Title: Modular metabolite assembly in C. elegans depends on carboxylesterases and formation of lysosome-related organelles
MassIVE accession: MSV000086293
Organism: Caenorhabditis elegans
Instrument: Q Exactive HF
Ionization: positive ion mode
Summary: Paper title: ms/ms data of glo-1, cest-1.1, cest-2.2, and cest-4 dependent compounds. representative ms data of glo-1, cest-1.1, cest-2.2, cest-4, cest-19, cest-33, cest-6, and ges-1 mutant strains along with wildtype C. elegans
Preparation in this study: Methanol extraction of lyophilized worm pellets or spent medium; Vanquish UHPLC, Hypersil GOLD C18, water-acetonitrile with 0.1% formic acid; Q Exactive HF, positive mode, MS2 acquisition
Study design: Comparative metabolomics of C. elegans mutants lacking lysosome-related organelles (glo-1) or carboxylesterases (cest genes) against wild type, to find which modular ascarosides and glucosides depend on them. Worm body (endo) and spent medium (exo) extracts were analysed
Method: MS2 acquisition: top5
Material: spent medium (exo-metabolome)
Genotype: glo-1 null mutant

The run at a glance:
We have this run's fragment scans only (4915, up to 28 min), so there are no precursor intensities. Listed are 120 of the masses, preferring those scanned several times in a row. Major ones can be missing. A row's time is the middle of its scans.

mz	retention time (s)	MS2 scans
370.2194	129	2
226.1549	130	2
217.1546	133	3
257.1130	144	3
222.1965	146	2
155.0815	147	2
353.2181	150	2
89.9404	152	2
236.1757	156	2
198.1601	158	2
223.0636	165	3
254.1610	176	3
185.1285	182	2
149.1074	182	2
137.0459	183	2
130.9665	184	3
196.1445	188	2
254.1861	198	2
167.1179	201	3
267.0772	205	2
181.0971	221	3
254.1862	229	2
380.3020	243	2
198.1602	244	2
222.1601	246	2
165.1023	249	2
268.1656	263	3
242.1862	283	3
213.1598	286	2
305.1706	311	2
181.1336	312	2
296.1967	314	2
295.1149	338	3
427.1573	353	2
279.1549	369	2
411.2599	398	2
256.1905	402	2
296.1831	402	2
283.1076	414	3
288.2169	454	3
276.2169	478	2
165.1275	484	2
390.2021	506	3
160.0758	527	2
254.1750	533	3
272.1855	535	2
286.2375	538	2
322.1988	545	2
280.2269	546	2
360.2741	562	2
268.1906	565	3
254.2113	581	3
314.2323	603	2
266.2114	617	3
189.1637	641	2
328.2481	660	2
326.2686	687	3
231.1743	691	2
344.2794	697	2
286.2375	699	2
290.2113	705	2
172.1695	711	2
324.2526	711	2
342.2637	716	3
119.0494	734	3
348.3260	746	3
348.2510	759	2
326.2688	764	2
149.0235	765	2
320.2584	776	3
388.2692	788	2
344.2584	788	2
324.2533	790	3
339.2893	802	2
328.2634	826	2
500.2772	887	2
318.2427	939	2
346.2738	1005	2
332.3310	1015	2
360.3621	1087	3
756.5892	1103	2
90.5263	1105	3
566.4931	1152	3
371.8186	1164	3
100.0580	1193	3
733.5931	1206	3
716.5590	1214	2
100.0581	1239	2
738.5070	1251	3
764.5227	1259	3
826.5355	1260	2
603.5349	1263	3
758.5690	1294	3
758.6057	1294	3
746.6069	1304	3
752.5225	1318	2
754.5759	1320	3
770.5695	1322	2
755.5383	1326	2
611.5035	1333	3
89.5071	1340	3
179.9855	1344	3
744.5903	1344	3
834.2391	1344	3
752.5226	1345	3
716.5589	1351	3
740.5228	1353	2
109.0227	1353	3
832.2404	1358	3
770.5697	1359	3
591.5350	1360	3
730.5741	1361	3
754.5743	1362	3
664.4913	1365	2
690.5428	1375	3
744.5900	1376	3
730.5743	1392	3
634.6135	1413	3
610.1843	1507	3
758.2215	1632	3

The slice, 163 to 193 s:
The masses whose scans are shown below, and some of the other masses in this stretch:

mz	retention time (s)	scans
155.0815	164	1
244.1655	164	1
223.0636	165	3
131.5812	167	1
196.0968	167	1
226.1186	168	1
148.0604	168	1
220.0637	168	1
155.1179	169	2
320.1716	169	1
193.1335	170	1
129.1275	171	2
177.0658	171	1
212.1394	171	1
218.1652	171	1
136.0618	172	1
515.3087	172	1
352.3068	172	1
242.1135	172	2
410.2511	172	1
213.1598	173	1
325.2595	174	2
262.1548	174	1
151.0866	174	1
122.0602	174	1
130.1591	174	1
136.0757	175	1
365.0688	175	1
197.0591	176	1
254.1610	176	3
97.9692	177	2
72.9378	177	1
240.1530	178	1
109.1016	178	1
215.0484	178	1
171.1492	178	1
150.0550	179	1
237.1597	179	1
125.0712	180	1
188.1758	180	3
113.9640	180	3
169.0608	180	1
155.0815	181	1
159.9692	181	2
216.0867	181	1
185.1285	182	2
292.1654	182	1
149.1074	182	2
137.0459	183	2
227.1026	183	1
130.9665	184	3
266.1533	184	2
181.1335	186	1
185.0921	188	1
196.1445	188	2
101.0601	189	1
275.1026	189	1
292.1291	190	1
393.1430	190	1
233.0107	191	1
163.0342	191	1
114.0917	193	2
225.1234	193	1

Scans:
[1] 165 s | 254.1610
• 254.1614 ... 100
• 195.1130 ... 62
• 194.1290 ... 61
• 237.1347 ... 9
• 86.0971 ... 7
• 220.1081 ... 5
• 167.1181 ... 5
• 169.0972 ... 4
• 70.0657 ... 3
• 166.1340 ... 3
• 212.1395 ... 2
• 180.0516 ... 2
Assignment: Likely formula C11H19N5O2 ([M+H]+, ion C11H20N5O2+).
Fragment ions: 70.0657: C4H8N+ | 86.0971: C5H12N+ | 166.1340: C9H16N3+ | 167.1181: C9H15N2O+ | 169.0972: C8H13N2O2+ | 194.1290: C10H16N3O+ | 195.1130: C10H15N2O2+ | 237.1347: C11H17N4O2+ | 254.1614: C11H20N5O2+ precursor
Chance of each structure for C11H19N5O2 [M+H]+: Verpacamide A, NC(N)=NCCCC1NC(=O)C2CCCN2C1=O: 35% | none of these: 65%

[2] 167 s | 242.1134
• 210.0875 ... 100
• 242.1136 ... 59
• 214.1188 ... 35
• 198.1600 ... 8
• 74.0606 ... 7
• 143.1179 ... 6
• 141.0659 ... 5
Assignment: Ion formula C10H16N3O4+; adduct and structure open.
Fragment ions: 74.0606: C3H8NO+ | 141.0659: C6H9N2O2+ | 143.1179: C7H15N2O+ | 210.0875: C9H12N3O3+ | 214.1188: C9H16N3O3+ | 242.1136: C10H16N3O4+ precursor

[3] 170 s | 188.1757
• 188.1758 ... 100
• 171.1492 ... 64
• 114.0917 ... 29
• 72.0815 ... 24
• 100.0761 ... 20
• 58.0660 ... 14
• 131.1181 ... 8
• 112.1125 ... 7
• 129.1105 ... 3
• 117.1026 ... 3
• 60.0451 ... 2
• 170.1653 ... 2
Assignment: Level 2: N8-Acetylspermidine | C9H21N3O | [M+H]+ | CC(O)=NCCCCNCCCN The isomer N1-Acetylspermidine (CC(=O)NCCCNCCCCN) fits about as well.
Fragment ions: 58.0660: C3H8N+ | 72.0815: C4H10N+ | 100.0761: C5H10NO+ | 112.1125: C7H14N+ | 114.0917: C6H12NO+ | 131.1181: C6H15N2O+ | 170.1653: C9H20N3+ | 171.1492: C9H19N2O+ | 188.1758: C9H22N3O+ precursor

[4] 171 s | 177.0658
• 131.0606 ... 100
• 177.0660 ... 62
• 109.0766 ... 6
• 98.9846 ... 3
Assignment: Likely formula C9H8N2O2 ([M+H]+, ion C9H9N2O2+).
Fragment ions: 131.0606: C8H7N2+ | 177.0660: C9H9N2O2+ precursor

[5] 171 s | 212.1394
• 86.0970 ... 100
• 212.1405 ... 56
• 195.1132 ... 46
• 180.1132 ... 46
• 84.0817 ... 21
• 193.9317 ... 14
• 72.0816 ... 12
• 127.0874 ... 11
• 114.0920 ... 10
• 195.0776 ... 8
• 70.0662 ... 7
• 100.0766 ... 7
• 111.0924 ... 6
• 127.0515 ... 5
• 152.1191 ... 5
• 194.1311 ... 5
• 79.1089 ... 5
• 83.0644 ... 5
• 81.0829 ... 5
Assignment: Likely formula C10H17N3O2 ([M+H]+, ion C10H18N3O2+).
Fragment ions: 70.0662: C4H8N+ | 72.0816: C4H10N+ | 84.0817: C5H10N+ | 86.0970: C5H12N+ | 100.0766: C5H10NO+ | 111.0924: C6H11N2+ | 114.0920: C6H12NO+ | 127.0515: C5H7N2O2+ | 127.0874: C6H11N2O+ | 152.1191: C8H14N3+ | 180.1132: C9H14N3O+ | 195.1132: C10H15N2O2+ | 212.1405: C10H18N3O2+ precursor

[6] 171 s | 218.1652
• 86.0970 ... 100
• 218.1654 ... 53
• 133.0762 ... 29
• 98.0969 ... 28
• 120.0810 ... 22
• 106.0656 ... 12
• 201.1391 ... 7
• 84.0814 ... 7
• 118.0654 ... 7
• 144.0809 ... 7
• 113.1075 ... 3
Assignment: Ion formula C13H20N3+; adduct and structure open.
Fragment ions: 84.0814: C5H10N+ | 86.0970: C5H12N+ | 98.0969: C6H12N+ | 106.0656: C7H8N+ | 118.0654: C8H8N+ | 120.0810: C8H10N+ | 133.0762: C8H9N2+ | 144.0809: C10H10N+ | 201.1391: C13H17N2+ | 218.1654: C13H20N3+ precursor

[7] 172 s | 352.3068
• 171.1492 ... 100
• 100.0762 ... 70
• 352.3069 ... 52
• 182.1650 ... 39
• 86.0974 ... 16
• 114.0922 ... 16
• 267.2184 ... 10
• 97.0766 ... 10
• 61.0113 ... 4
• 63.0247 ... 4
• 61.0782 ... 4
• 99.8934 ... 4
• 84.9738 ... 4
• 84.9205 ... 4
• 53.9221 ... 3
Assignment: By mass alone: 114.0922 C6H12NO+, 100.0762 C5H10NO+, 97.0766 C5H9N2+. No formula scored well. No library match.

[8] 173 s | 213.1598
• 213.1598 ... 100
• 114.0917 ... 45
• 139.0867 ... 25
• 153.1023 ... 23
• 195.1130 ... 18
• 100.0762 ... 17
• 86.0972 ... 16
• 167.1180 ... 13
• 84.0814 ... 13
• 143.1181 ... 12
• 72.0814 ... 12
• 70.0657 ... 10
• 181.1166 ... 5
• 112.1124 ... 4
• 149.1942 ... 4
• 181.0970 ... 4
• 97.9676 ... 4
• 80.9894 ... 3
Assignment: Ion formula C11H21N2O2+; adduct and structure open.
Fragment ions: 70.0657: C4H8N+ | 72.0814: C4H10N+ | 84.0814: C5H10N+ | 86.0972: C5H12N+ | 100.0762: C5H10NO+ | 112.1124: C7H14N+ | 114.0917: C6H12NO+ | 139.0867: C7H11N2O+ | 143.1181: C7H15N2O+ | 153.1023: C8H13N2O+ | 167.1180: C9H15N2O+ | 213.1598: C11H21N2O2+ precursor

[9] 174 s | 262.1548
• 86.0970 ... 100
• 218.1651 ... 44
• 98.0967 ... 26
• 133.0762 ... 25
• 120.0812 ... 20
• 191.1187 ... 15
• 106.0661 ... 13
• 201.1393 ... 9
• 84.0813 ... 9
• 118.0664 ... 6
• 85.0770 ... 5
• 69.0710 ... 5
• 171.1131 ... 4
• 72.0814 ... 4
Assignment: Likely formula C14H19N3O2 ([M+H]+, ion C14H20N3O2+).
Fragment ions: 69.0710: C5H9+ | 84.0813: C5H10N+ | 85.0770: C4H9N2+ | 86.0970: C5H12N+ | 98.0967: C6H12N+ | 106.0661: C7H8N+ | 118.0664: C8H8N+ | 120.0812: C8H10N+ | 133.0762: C8H9N2+ | 171.1131: C8H15N2O2+ | 191.1187: C11H15N2O+ | 201.1393: C13H17N2+

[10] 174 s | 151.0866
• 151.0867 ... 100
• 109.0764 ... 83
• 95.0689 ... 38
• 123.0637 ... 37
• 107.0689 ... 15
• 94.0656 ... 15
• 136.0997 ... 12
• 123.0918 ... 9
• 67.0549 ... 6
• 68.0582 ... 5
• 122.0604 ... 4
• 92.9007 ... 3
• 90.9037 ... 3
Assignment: Likely formula C8H10N2O ([M+H]+, ion C8H11N2O+).
Fragment ions: 67.0549: C5H7+ | 94.0656: C6H8N+ | 109.0764: C6H9N2+ | 122.0604: C7H8NO+ | 123.0918: C7H11N2+ | 151.0867: C8H11N2O+ precursor
Chance of each structure for C8H10N2O [M+H]+: 4`-Aminoacetanilide, CC(=O)Nc1ccc(N)cc1: 12% | APH, CC(=O)NNc1ccccc1: 4% | none of these: 84%

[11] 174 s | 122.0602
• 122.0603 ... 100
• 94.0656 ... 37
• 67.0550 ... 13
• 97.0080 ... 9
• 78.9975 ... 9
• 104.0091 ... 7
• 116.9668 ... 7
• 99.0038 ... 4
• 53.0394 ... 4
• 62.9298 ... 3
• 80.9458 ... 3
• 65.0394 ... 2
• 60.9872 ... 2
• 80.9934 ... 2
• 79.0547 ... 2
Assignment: Ion formula C7H8NO+; adduct and structure open. May be an in-source fragment.
Fragment ions: 53.0394: C4H5+ | 65.0394: C5H5+ | 67.0550: C5H7+ | 79.0547: C6H7+ | 94.0656: C6H8N+ | 122.0603: C7H8NO+ precursor

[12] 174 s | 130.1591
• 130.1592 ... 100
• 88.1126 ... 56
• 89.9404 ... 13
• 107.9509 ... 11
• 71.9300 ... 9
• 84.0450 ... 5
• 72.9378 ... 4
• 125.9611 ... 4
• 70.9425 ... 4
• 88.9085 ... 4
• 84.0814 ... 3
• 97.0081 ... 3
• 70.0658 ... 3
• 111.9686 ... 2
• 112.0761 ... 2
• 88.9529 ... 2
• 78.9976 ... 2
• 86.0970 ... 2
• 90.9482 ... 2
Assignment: Ion formula probably C8H20N+.
Fragment ions: 88.1126: C5H14N+ | 130.1592: C8H20N+ precursor

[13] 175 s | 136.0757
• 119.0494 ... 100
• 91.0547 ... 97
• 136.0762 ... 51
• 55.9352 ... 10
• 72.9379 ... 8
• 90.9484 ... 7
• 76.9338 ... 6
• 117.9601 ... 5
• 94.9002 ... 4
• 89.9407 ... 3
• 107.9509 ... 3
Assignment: Ion formula C8H10NO+; adduct and structure open.
Fragment ions: 91.0547: C7H7+ | 119.0494: C8H7O+ | 136.0762: C8H10NO+ precursor

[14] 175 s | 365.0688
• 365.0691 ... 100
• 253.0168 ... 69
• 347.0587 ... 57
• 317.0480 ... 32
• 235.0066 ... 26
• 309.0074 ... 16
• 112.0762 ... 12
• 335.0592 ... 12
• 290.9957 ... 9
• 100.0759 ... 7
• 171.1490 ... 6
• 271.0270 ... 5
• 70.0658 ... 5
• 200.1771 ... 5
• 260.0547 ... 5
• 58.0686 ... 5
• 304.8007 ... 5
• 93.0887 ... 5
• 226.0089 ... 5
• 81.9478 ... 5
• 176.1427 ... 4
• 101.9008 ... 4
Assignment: Losses from the precursor: H2O to 347.0587, CH2O to 335.0592, C4H8 to 309.0074. By mass alone: 112.0762 C6H10NO+, 100.0759 C5H10NO+, 70.0658 C4H8N+. Tentative formulas, best first: C20H14ClN2O3+, score 0.21. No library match.

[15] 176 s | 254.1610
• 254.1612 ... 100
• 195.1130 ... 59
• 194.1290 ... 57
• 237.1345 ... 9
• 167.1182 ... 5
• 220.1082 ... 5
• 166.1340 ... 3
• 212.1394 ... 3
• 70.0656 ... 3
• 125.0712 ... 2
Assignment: Likely formula C11H19N5O2 ([M+H]+, ion C11H20N5O2+). Likely class: Carboxylic acids and derivatives.
Fragment ions: 70.0656: C4H8N+ | 166.1340: C9H16N3+ | 167.1182: C9H15N2O+ | 194.1290: C10H16N3O+ | 195.1130: C10H15N2O2+ | 212.1394: C10H18N3O2+ | 254.1612: C11H20N5O2+ precursor
Chance of each structure for C11H19N5O2 [M+H]+: Verpacamide A, NC(N)=NCCCC1NC(=O)C2CCCN2C1=O: 36% | none of these: 64%

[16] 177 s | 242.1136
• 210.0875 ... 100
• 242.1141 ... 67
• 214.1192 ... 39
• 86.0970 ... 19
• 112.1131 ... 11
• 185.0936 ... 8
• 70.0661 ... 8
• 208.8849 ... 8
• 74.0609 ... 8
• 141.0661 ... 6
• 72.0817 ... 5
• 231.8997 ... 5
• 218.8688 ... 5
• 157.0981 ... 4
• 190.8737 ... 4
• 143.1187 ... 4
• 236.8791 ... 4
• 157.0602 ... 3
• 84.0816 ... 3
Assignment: Ion formula C10H16N3O4+; adduct and structure open.
Fragment ions: 70.0661: C4H8N+ | 72.0817: C4H10N+ | 74.0609: C3H8NO+ | 86.0970: C5H12N+ | 112.1131: C7H14N+ | 141.0661: C6H9N2O2+ | 157.0981: C7H13N2O2+ | 185.0936: C8H13N2O3+ | 210.0875: C9H12N3O3+ | 214.1192: C9H16N3O3+ | 242.1141: C10H16N3O4+ precursor

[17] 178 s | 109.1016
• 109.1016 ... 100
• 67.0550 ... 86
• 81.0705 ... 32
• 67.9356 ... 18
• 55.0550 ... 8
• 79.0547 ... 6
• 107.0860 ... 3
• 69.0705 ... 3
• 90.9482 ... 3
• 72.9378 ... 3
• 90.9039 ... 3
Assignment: Ion formula C8H13+; adduct and structure open. May be an in-source fragment.
Fragment ions: 55.0550: C4H7+ | 67.0550: C5H7+ | 79.0547: C6H7+ | 81.0705: C6H9+ | 109.1016: C8H13+ precursor

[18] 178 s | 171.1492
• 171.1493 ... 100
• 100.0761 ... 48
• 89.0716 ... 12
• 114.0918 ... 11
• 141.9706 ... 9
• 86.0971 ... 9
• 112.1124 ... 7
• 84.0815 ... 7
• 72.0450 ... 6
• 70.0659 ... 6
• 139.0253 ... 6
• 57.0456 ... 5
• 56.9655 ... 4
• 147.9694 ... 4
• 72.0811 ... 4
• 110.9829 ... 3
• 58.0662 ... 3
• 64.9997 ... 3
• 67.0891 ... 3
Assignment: Likely formula C9H18N2O ([M+H]+, ion C9H19N2O+).
Fragment ions: 57.0456: C2H5N2+ | 58.0662: C3H8N+ | 70.0659: C4H8N+ | 72.0450: C3H6NO+ | 72.0811: C4H10N+ | 84.0815: C5H10N+ | 86.0971: C5H12N+ | 89.0716: C3H9N2O+ | 100.0761: C5H10NO+ | 112.1124: C7H14N+ | 114.0918: C6H12NO+ | 171.1493: C9H19N2O+ precursor

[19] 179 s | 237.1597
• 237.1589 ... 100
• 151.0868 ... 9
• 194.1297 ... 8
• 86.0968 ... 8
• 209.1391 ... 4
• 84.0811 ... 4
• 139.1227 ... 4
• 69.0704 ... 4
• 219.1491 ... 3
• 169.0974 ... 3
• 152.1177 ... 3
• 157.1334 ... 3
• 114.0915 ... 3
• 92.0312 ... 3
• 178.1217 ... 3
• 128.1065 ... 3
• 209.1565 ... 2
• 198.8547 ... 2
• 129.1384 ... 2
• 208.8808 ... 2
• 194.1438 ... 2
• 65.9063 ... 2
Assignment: Losses from the precursor: H2O to 219.1491, C5H8 to 169.0974. By mass alone: 151.0868 C8H11N2O+, 114.0915 C6H12NO+, 86.0968 C5H12N+, 84.0811 C5H10N+, 69.0704 C5H9+. No formula scored well. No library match.

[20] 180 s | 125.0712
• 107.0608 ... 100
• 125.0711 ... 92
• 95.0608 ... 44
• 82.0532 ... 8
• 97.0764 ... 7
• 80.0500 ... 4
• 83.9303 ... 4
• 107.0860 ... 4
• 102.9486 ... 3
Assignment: Ion formula C6H9N2O+; adduct and structure open.
Fragment ions: 80.0500: C5H6N+ | 95.0608: C5H7N2+ | 97.0764: C5H9N2+ | 107.0608: C6H7N2+ | 125.0711: C6H9N2O+ precursor

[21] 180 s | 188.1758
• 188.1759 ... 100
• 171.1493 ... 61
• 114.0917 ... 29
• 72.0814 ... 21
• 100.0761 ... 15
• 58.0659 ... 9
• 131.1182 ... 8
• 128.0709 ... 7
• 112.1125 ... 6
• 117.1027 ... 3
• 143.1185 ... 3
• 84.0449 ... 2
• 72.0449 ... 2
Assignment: [M+H]+, C9H21N3O, C(N)CCNCCCCN=C(C)O, N8-Acetylspermidine [level 2] The isomer N1-Acetylspermidine (CC(=O)NCCCNCCCCN) fits about as well.
Fragment ions: 58.0659: C3H8N+ | 72.0449: C3H6NO+ | 72.0814: C4H10N+ | 100.0761: C5H10NO+ | 112.1125: C7H14N+ | 114.0917: C6H12NO+ | 131.1182: C6H15N2O+ | 143.1185: C7H15N2O+ | 171.1493: C9H19N2O+ | 188.1759: C9H22N3O+ precursor

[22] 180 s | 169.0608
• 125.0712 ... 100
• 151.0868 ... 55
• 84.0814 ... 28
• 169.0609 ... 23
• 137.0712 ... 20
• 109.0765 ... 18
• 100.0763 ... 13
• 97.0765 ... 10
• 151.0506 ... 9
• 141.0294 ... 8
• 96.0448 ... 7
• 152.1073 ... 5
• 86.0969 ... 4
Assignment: Likely formula C7H8N2O3 ([M+H]+, ion C7H9N2O3+).
Fragment ions: 96.0448: C5H6NO+ | 97.0765: C5H9N2+ | 125.0712: C6H9N2O+ | 141.0294: C5H5N2O3+ | 151.0506: C7H7N2O2+ | 169.0609: C7H9N2O3+ precursor

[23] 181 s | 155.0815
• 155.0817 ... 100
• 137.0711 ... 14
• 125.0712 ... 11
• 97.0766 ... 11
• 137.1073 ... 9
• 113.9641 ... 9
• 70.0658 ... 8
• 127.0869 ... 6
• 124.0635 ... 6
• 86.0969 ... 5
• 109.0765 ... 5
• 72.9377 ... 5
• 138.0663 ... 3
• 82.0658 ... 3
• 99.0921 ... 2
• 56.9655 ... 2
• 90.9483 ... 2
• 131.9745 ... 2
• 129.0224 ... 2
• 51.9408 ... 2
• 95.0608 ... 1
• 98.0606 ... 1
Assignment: Ion formula C7H11N2O2+; adduct and structure open.
Fragment ions: 70.0658: C4H8N+ | 82.0658: C5H8N+ | 95.0608: C5H7N2+ | 97.0766: C5H9N2+ | 98.0606: C5H8NO+ | 99.0921: C5H11N2+ | 109.0765: C6H9N2+ | 124.0635: C6H8N2O+• | 125.0712: C6H9N2O+ | 127.0869: C6H11N2O+ | 137.0711: C7H9N2O+ | 155.0817: C7H11N2O2+ precursor

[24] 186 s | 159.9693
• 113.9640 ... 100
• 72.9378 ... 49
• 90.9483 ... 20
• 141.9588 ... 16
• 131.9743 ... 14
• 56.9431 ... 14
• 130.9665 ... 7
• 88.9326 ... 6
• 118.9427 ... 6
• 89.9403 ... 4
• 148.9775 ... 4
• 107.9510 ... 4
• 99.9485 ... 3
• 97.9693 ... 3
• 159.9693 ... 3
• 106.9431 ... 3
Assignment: Reads as inorganic or metal-containing ion.

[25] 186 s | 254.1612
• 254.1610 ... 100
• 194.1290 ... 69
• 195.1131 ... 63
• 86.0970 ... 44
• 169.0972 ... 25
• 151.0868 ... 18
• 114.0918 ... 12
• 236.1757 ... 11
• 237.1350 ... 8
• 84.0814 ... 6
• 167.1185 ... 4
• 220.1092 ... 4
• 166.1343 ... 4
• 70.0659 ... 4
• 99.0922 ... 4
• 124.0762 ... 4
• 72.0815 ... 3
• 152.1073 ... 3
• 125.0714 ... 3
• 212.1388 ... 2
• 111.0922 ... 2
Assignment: Likely formula C11H19N5O2 ([M+H]+, ion C11H20N5O2+). Likely class: Carboxylic acids and derivatives.
Fragment ions: 70.0659: C4H8N+ | 72.0815: C4H10N+ | 84.0814: C5H10N+ | 86.0970: C5H12N+ | 99.0922: C5H11N2+ | 114.0918: C6H12NO+ | 124.0762: C7H10NO+ | 125.0714: C6H9N2O+ | 151.0868: C8H11N2O+ | 152.1073: C9H14NO+ | 166.1343: C9H16N3+ | 167.1185: C9H15N2O+ | 169.0972: C8H13N2O2+ | 194.1290: C10H16N3O+ | 195.1131: C10H15N2O2+ | 237.1350: C11H17N4O2+ | 254.1610: C11H20N5O2+ precursor
Chance of each structure for C11H19N5O2 [M+H]+: Verpacamide A, NC(N)=NCCCC1NC(=O)C2CCCN2C1=O: 38% | none of these: 62%

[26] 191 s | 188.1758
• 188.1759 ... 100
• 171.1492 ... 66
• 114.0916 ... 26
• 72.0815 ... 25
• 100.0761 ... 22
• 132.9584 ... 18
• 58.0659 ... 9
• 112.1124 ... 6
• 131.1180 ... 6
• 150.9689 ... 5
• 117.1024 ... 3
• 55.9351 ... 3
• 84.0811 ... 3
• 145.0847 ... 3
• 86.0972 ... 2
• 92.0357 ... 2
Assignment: Best structure, with high confidence: N8-Acetylspermidine, CC(=O)NCCCCNCCCN (C9H21N3O, [M+H]+). Likely class: Carboximidic acids and derivatives.
Fragment ions: 58.0659: C3H8N+ | 72.0815: C4H10N+ | 100.0761: C5H10NO+ from *CCCNC(C)=O | 112.1124: C7H14N+ | 114.0916: C6H12NO+ from *CCCCNC(C)=O | 117.1024: C5H13N2O+ | 131.1180: C6H15N2O+ from *NCCCCNC(C)=O | 171.1492: C9H19N2O+ | 188.1759: C9H22N3O+ precursor
Chance of each structure for C9H21N3O [M+H]+: N8-Acetylspermidine, CC(=O)NCCCCNCCCN: 93% | none of these: 7%

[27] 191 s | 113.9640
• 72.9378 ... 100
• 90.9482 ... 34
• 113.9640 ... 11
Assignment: Reads as inorganic or metal-containing ion.

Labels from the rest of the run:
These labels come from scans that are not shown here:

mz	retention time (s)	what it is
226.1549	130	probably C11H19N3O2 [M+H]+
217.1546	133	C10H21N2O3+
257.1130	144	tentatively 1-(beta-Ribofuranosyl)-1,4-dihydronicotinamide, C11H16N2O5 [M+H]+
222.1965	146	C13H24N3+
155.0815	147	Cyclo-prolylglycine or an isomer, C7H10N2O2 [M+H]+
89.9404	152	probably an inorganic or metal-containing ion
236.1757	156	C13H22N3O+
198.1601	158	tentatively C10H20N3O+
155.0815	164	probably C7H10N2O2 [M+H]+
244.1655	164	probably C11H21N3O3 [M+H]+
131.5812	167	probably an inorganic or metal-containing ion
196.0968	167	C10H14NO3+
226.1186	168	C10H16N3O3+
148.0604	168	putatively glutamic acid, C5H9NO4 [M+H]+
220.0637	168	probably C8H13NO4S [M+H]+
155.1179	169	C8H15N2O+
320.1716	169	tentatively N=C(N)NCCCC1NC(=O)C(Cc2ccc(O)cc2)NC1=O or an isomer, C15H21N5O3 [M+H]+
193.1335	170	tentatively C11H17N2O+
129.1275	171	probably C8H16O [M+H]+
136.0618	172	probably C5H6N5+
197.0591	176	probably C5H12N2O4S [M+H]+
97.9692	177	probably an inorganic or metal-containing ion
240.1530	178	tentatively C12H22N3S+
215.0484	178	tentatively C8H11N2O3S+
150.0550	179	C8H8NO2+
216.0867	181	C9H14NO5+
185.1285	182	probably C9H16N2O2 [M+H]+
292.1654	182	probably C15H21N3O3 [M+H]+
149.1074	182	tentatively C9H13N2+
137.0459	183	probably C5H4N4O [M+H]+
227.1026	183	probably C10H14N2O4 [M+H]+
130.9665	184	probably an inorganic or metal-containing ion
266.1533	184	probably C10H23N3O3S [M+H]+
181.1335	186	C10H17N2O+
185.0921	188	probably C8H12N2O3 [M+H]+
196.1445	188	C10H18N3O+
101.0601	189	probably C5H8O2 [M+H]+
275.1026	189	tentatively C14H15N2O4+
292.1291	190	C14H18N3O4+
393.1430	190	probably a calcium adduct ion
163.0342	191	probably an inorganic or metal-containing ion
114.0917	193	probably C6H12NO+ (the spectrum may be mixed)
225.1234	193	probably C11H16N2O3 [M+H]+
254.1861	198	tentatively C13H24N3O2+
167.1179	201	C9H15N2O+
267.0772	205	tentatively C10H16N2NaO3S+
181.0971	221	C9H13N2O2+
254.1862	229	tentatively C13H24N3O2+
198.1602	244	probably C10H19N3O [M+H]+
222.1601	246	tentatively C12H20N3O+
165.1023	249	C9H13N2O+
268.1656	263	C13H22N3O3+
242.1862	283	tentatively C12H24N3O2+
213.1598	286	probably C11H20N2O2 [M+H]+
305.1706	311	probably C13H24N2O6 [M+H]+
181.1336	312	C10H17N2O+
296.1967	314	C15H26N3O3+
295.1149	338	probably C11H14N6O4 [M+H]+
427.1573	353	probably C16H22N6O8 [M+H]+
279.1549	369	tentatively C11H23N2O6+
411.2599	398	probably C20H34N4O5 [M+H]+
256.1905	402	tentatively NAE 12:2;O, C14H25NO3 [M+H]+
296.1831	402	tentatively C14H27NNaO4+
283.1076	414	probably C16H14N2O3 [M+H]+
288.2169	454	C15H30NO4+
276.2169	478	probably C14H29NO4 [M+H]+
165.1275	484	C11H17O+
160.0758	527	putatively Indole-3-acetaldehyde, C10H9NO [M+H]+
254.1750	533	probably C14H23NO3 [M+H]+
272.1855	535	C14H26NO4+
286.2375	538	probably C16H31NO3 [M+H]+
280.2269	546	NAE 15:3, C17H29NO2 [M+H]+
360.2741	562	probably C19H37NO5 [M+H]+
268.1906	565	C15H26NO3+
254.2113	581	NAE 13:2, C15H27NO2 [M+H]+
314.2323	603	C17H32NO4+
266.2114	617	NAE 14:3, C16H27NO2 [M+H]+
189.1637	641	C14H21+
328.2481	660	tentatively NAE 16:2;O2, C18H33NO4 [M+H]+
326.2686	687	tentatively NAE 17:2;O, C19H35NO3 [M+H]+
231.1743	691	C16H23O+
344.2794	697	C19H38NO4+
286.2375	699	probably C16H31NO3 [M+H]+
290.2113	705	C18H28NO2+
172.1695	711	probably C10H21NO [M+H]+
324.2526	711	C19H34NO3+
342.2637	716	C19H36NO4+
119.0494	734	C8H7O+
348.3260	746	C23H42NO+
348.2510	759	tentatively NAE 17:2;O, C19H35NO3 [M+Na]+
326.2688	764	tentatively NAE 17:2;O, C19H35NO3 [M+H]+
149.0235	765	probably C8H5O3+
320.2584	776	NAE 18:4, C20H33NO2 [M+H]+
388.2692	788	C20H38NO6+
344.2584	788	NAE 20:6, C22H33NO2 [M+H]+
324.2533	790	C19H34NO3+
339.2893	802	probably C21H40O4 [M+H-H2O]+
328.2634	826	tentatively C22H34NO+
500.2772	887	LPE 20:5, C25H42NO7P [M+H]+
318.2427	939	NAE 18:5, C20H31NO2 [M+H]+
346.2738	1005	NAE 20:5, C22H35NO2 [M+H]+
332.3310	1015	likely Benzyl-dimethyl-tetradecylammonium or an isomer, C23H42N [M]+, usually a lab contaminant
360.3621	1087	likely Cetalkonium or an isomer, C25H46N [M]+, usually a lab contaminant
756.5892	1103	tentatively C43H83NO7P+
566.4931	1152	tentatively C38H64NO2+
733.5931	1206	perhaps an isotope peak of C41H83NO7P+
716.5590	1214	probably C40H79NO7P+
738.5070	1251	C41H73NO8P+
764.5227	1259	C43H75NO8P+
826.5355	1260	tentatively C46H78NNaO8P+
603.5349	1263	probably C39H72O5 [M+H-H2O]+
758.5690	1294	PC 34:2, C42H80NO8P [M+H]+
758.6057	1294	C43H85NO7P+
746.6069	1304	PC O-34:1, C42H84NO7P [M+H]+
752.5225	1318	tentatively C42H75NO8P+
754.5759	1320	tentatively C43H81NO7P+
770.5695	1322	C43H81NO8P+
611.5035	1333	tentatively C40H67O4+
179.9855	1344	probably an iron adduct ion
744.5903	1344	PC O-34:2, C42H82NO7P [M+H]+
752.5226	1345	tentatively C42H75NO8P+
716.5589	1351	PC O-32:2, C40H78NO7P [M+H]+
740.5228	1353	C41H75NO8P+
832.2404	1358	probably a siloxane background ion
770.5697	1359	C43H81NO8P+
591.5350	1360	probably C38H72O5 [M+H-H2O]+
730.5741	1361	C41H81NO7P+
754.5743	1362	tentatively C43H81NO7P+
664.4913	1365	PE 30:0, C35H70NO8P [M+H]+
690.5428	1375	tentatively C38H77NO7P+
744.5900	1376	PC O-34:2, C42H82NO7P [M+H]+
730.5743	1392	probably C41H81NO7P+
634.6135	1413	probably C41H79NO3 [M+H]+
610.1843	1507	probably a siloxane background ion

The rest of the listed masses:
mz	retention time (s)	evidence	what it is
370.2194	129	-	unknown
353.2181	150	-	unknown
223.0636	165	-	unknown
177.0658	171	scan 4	probably C9H8N2O2 [M+H]+
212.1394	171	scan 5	probably C10H17N3O2 [M+H]+
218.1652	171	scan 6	C13H20N3+
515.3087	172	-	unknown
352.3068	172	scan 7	unknown
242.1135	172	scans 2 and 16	C10H16N3O4+
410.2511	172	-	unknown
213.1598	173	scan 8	C11H21N2O2+
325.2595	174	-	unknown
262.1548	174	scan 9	probably C14H19N3O2 [M+H]+
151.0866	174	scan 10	probably C8H10N2O [M+H]+
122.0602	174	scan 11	probably C7H8NO+
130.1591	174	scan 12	tentatively C8H20N+
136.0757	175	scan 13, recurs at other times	C8H10NO+ (perhaps background, or a peak's tail)
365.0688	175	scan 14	unknown
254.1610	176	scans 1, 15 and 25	probably C11H19N5O2 [M+H]+
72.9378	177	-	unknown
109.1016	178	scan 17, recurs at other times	C8H13+ (perhaps background, or a peak's tail)
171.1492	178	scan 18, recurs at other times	probably C9H18N2O [M+H]+ (perhaps background, or a peak's tail)
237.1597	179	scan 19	unknown
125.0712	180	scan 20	C6H9N2O+
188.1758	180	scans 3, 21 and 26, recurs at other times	putatively N8-Acetylspermidine or an isomer, C9H21N3O [M+H]+ (perhaps background, or a peak's tail)
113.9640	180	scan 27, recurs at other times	probably an inorganic or metal-containing ion (perhaps background, or a peak's tail)
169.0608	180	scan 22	probably C7H8N2O3 [M+H]+
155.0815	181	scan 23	C7H11N2O2+
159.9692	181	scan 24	probably an inorganic or metal-containing ion
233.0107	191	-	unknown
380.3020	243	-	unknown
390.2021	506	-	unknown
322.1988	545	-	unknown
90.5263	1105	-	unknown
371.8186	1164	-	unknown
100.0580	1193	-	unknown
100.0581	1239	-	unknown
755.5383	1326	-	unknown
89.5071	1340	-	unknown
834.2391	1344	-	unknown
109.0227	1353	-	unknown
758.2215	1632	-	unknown